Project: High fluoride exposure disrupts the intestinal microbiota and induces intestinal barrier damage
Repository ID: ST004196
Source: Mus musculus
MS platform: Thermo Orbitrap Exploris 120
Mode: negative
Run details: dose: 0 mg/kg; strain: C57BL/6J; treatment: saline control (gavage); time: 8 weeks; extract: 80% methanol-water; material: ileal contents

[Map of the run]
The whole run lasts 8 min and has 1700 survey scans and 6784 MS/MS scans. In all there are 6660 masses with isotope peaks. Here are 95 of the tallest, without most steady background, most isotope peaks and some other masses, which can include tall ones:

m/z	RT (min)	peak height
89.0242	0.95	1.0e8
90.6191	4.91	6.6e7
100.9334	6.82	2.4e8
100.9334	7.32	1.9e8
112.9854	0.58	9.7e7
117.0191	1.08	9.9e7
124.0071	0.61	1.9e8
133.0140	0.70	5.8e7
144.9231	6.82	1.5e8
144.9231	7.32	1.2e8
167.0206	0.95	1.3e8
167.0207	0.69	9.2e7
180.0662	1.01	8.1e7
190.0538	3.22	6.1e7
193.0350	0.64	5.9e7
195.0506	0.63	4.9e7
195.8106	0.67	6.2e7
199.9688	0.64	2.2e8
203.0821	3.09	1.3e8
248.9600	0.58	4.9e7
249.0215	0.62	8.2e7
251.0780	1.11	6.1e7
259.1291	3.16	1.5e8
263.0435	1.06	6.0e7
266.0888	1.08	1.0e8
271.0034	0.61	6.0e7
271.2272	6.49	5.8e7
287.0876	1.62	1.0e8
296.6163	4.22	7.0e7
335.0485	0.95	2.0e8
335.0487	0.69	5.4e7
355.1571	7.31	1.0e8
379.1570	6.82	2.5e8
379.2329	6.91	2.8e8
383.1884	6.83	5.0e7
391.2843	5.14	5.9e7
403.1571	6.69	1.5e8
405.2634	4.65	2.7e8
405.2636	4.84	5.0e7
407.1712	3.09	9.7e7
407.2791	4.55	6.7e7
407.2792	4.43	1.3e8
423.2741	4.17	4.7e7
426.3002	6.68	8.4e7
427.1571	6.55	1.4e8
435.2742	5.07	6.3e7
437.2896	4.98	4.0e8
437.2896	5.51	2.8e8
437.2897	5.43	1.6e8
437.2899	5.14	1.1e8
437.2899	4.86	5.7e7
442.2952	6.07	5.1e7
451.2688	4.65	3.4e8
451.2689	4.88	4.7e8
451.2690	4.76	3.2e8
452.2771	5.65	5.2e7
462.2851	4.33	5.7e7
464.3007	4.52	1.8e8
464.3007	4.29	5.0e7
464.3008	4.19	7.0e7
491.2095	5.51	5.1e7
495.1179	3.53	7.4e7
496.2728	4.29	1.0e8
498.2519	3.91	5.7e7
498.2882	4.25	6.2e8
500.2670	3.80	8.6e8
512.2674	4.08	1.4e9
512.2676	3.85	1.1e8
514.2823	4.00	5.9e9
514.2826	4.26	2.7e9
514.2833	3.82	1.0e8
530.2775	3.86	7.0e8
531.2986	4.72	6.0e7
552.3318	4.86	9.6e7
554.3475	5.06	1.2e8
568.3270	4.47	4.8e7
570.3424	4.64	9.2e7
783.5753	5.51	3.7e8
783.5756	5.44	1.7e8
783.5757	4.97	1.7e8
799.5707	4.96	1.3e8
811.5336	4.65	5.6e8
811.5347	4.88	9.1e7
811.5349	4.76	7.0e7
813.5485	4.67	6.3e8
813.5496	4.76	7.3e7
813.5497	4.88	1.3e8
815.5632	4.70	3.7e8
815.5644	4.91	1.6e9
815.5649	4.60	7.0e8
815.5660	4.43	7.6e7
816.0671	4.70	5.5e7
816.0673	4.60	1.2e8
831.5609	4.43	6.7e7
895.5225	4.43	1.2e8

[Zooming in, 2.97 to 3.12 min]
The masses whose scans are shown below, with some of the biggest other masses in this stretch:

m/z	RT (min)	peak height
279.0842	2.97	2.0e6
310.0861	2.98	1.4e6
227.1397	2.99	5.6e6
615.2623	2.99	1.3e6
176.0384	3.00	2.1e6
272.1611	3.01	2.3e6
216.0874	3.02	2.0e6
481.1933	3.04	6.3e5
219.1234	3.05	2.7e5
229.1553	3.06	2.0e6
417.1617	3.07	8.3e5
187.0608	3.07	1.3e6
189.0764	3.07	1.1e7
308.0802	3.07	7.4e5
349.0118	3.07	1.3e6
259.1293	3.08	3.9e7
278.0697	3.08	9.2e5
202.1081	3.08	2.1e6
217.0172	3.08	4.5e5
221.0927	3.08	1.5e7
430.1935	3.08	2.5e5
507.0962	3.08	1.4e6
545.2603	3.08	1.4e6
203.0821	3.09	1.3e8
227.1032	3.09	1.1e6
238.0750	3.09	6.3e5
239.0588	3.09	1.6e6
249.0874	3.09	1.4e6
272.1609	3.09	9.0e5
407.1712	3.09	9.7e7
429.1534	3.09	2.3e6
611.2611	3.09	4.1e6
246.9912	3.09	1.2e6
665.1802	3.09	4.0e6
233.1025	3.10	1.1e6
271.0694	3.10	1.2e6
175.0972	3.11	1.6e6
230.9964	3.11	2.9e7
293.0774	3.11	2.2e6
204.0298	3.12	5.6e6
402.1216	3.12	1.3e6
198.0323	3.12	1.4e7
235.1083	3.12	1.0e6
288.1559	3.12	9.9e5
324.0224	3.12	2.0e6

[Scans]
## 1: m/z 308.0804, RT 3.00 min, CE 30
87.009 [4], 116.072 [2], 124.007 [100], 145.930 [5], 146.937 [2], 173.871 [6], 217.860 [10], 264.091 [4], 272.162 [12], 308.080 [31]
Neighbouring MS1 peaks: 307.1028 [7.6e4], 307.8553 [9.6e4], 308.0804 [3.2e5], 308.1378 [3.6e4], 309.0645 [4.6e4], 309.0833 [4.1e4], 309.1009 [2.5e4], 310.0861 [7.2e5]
Ion C11H18NO7S-, likely [M-H]- of C11H19NO7S; structure open. (p = 0.85).
Annotated peaks: m/z 124.007 C2H6NO3S- (C9H12O4 lost); m/z 264.091 C10H18NO5S- (CO2 lost); m/z 308.080 precursor

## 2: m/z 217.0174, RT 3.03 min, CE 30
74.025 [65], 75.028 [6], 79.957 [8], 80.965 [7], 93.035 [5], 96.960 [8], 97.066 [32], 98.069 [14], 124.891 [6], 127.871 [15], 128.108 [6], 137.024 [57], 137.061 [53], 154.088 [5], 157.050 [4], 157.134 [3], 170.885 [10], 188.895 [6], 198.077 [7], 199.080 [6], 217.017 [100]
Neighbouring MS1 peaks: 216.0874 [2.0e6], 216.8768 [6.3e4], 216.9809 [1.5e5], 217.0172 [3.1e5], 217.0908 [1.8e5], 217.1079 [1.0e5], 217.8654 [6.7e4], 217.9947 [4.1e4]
Ion formula probably C8H9O5S-. (p = 0.51) The spectrum may be mixed.
Annotated peaks: m/z 80.965 HO3S- (C8H8O2 lost); m/z 93.035 C6H5O- (C2H4O4S lost); m/z 96.960 HO4S- (C8H8O lost); m/z 97.066 C6H9O- (C2O4S lost); m/z 137.024 C7H5O3- (CH4O2S lost); m/z 137.061 C8H9O2- (SO3 lost); m/z 157.050 C7H9O4- (COS lost); m/z 217.017 precursor

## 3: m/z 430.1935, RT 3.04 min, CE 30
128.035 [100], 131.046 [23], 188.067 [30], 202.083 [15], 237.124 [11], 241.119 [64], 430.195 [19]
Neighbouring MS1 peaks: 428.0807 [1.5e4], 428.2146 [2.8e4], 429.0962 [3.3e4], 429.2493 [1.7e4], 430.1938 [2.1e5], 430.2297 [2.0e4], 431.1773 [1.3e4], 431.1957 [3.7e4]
Not annotated.

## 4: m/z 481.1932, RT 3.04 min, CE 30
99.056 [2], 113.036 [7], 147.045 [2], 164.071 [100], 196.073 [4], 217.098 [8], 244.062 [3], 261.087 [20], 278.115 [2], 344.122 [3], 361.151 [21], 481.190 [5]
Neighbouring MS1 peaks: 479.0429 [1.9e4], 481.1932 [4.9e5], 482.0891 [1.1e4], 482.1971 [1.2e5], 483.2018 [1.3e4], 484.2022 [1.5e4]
Formula candidates: C21H29N4O9- 0.33.

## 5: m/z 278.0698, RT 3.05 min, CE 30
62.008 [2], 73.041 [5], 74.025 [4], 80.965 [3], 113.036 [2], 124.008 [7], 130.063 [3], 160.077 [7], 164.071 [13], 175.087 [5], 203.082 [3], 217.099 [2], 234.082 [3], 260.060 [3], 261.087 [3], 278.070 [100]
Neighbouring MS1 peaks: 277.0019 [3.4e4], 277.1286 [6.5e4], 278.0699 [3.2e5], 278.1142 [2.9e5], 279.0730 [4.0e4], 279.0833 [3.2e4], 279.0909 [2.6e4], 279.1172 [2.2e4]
Formula candidates: C10H16NO6S- 0.75. The first would be C10H17NO6S as [M-H]-. Under C10H16NO6S-: fragments: 260.060 C10H14NO5S-, 164.071 C9H10NO2-, 124.008 C2H6NO3S-, 80.965 HO3S-, 74.025 C2H4NO2-, 62.008 CH4NS-. The spectrum may be mixed.

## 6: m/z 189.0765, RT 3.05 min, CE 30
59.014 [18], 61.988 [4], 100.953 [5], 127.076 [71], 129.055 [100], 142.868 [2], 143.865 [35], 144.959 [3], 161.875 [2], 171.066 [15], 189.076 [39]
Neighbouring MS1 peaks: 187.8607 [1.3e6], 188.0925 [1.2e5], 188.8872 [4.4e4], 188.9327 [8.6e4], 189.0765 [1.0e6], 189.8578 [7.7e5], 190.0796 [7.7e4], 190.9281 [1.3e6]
The ion is C8H13O5-. (p = 1.00).
Annotated peaks: m/z 59.014 C2H3O2- (C6H10O3 lost); m/z 127.076 C7H11O2- (CH2O3 lost); m/z 129.055 C6H9O3- (C2H4O2 lost); m/z 171.066 C8H11O4- (H2O lost); m/z 189.076 precursor

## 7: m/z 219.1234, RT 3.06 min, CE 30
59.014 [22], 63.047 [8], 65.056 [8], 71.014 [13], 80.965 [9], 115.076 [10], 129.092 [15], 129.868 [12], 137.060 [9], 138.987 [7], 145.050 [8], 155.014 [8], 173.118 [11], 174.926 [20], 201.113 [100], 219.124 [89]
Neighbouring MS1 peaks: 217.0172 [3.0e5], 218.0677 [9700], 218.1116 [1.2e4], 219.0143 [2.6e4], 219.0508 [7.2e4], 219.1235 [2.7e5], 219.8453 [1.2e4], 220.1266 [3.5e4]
The ion is C10H19O5-. (p = 0.95).
Annotated peaks: m/z 59.014 C2H3O2- (C8H16O3 lost); m/z 71.014 C3H3O2- (C7H16O3 lost); m/z 115.076 C6H11O2- (C4H8O3 lost); m/z 129.092 C7H13O2- (C3H6O3 lost); m/z 137.060 C8H9O2-; m/z 145.050 C6H9O4- (C4H10O lost); m/z 173.118 C9H17O3- (CH2O2 lost); m/z 201.113 C10H17O4- (H2O lost); m/z 219.124 precursor

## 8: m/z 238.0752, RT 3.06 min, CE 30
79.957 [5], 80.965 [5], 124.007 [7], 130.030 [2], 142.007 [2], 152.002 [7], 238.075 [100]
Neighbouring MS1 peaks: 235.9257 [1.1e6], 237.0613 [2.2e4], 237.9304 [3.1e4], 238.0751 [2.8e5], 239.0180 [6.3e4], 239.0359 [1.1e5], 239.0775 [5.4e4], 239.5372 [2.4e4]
Ion C8H16NO5S-, likely [M-H]- of C8H17NO5S; structure open. (p = 0.99).
Annotated peaks: m/z 80.965 HO3S- (C8H15NO2 lost); m/z 124.007 C2H6NO3S- (C6H10O2 lost); m/z 152.002 C3H6NO4S- (C5H10O lost); m/z 238.075 precursor

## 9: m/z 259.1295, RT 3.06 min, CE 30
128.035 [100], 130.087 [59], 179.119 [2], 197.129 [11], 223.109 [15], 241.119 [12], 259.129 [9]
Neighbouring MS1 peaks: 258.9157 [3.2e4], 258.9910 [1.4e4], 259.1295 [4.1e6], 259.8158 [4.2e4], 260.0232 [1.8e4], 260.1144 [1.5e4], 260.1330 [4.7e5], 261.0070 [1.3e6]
The ion is C11H19N2O5-. (p = 1.00). Likely class: Carboxylic acids and derivatives.
Annotated peaks: m/z 128.035 C5H6NO3- (C6H13NO2 lost); m/z 130.087 C6H12NO2- (C5H7NO3 lost); m/z 197.129 C10H17N2O2- (CH2O3 lost); m/z 223.109 C11H15N2O3- (2 H2O lost); m/z 241.119 C11H17N2O4- (H2O lost); m/z 259.129 precursor

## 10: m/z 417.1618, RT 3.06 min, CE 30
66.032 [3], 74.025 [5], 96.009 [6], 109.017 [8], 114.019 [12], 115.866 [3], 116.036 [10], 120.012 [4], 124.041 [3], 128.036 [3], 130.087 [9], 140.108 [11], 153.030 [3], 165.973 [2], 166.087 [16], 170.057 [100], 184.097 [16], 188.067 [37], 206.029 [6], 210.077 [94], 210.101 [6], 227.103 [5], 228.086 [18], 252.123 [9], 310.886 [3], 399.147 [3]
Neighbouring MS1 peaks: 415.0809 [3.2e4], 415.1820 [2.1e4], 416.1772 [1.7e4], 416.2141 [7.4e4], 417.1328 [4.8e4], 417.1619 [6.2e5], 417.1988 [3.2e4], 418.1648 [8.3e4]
Ion C16H25N4O9-, likely [M-H]- of C16H26N4O9; structure open. (p = 0.98).
Annotated peaks: m/z 74.025 C2H4NO2-; m/z 96.009 C4H2NO2-; m/z 114.019 C4H4NO3-; m/z 116.036 C4H6NO3-; m/z 130.087 C6H12NO2-; m/z 140.108 C8H14NO-; m/z 166.087 C9H12NO2-; m/z 170.057 C6H8N3O3-; m/z 184.097 C9H14NO3-; m/z 188.067 C6H10N3O4-; m/z 210.077 C10H12NO4-; m/z 227.103 C10H15N2O4- (C6H10N2O5 lost); m/z 252.123 C13H18NO4- (C3H7N3O5 lost)

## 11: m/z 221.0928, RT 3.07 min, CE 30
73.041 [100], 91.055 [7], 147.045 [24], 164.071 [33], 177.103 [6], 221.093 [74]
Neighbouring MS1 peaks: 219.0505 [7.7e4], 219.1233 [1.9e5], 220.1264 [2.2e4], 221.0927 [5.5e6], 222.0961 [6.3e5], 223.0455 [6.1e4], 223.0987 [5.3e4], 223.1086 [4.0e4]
The ion is C11H13N2O3-. (p = 1.00). Likely class: Carboxylic acids and derivatives.
Annotated peaks: m/z 73.041 C2H5N2O- (C9H8O2 lost); m/z 91.055 C7H7- (C4H6N2O3 lost); m/z 147.045 C9H7O2- (C2H6N2O lost); m/z 164.071 C9H10NO2- (C2H3NO lost); m/z 177.103 C10H13N2O- (CO2 lost); m/z 221.093 precursor

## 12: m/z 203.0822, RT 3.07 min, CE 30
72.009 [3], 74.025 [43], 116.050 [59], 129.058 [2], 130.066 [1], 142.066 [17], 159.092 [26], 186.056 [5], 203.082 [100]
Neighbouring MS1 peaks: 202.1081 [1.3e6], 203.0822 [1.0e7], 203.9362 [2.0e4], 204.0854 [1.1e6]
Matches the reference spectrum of Tryptophan. Formula C11H12N2O2, ion [M-H]-, structure NC(Cc1c[nH]c2ccccc12)C(=O)O.
Annotated peaks: m/z 72.009 C2H2NO2- (C9H9N lost); m/z 74.025 C2H4NO2- glycinate; m/z 116.050 C8H6N- (piece *c1c[nH]c2ccccc12); m/z 142.066 C10H8N- (CH3NO2 lost); m/z 159.092 C10H11N2- (CO2 lost); m/z 186.056 C11H8NO2- (NH3 lost); m/z 203.082 precursor

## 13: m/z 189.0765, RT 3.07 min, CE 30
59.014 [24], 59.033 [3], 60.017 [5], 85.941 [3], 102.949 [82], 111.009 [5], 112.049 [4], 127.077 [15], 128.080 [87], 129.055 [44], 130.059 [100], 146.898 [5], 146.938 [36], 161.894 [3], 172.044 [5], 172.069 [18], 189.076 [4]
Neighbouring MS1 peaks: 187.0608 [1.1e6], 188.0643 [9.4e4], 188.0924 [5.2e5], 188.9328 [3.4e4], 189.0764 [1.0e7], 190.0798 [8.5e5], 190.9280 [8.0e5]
Ion formula probably C8H13O5-. Much of the strong signal is not assigned to this ion.

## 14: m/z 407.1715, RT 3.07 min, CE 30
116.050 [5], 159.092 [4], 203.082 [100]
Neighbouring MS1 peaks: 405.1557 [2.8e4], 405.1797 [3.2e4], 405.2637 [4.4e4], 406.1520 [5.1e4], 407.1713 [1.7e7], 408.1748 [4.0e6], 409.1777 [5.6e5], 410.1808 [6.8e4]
Comes out with scan 12, and together they fit one molecule, C11H12N2O2, as [M-H]- there and [2M-H]- here. So this ion is probably C22H23N4O4-.
Annotated peaks: m/z 116.050 C8H6N-; m/z 159.092 C10H11N2-; m/z 203.082 C11H11N2O2-

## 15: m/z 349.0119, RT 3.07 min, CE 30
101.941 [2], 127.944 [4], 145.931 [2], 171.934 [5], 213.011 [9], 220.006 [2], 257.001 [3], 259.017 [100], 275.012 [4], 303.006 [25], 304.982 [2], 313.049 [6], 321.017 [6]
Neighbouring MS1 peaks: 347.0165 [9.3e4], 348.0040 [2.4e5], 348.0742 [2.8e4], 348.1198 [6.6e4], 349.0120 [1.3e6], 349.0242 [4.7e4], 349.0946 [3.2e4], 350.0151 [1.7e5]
Likely iron adduct ion: FeC13H13N2O6-. (p = 0.55)

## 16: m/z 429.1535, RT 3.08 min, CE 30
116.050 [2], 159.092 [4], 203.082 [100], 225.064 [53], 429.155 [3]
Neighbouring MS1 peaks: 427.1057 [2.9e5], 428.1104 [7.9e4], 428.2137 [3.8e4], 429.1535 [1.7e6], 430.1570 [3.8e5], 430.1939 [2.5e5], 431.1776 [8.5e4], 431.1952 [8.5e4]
Appears at about the same time as scan 12, and together they fit one molecule, C11H12N2O2, as [M-H]- there and [2M+Na-2H]- here. The ion is then C22H22N4NaO4-.
Annotated peaks: m/z 203.082 C11H11N2O2-; m/z 225.064 C11H10N2NaO2-; m/z 429.155 precursor

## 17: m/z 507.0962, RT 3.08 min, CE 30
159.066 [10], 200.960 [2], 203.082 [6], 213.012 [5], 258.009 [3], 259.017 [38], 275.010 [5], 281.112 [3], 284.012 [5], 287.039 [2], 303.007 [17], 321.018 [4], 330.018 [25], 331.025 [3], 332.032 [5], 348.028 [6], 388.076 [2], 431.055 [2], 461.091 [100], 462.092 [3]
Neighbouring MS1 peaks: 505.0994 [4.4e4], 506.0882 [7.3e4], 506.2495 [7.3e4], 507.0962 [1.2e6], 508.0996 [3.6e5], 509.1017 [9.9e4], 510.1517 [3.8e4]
Neutral losses: CH2O2 to 461.091.

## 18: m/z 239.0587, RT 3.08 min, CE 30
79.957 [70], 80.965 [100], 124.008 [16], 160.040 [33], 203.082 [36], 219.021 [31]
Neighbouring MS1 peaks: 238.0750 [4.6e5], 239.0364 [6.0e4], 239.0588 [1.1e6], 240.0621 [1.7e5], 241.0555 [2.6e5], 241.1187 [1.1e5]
Elutes with scan 12, and the two masses fit one molecule, C11H12N2O2, as [M-H]- there and [M+Cl]- here. The ion is then C11H12ClN2O2-.

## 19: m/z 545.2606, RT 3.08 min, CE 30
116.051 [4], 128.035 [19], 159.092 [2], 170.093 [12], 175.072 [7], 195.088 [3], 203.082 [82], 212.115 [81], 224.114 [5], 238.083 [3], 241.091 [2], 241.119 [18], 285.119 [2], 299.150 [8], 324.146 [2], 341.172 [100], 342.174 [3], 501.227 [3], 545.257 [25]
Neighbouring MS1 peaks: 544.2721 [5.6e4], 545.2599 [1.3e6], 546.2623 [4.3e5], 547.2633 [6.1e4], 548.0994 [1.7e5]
No annotation.

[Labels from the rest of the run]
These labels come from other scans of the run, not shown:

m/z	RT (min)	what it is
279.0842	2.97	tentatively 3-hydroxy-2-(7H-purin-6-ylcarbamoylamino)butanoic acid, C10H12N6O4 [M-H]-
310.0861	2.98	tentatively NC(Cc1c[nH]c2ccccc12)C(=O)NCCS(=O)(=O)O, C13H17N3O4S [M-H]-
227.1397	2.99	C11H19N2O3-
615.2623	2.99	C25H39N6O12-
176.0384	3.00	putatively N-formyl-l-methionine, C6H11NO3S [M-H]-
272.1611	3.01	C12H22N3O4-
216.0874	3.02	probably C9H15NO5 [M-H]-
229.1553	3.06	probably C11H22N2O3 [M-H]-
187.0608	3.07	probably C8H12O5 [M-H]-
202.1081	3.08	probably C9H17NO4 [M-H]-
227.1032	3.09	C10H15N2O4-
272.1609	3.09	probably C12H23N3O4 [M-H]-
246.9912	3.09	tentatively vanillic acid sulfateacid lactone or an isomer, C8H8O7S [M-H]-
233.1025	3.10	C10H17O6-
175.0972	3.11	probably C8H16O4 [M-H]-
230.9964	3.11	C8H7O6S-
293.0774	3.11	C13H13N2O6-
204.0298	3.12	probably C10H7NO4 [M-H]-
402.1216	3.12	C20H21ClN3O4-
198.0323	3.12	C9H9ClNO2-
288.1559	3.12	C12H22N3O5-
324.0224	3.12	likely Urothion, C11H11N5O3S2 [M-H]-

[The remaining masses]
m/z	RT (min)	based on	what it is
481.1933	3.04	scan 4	unknown
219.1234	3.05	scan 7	C10H19O5-
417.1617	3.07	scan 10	probably C16H26N4O9 [M-H]-
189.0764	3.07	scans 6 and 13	C8H13O5-
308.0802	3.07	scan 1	probably C11H19NO7S [M-H]-
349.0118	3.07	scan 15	probably an iron adduct ion
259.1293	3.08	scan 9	C11H19N2O5-
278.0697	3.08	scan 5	unknown
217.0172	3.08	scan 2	tentatively C8H9O5S- (the spectrum may be mixed)
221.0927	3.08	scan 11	C11H13N2O3-
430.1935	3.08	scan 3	unknown
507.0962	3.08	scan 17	unknown
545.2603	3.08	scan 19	unknown
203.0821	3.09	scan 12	putatively Tryptophan, C11H12N2O2 [M-H]-
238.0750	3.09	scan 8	probably C8H17NO5S [M-H]-
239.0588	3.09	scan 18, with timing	probably [M+Cl]- of the molecule that gives 203.0821 (putatively Tryptophan)
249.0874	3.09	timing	probably [M+HCOO]- of the molecule that gives 203.0821 (putatively Tryptophan)
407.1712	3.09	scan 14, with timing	probably [2M-H]- of the molecule that gives 203.0821 (putatively Tryptophan)
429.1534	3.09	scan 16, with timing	probably [2M+Na-2H]- of the molecule that gives 203.0821 (putatively Tryptophan)
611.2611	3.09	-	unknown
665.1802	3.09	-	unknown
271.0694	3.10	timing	probably [M-H+HCOONa]- of the molecule that gives 203.0821 (putatively Tryptophan)
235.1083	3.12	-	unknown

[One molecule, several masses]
- At 3.09 min, 6 masses probably come from one molecule, putatively Tryptophan (C11H12N2O2): 203.0821 [M-H]-, 249.0874 [M+HCOO]-, 239.0588 [M+Cl]-, 271.0694 [M-H+HCOONa]-, 407.1712 [2M-H]- and 429.1534 [2M+Na-2H]-.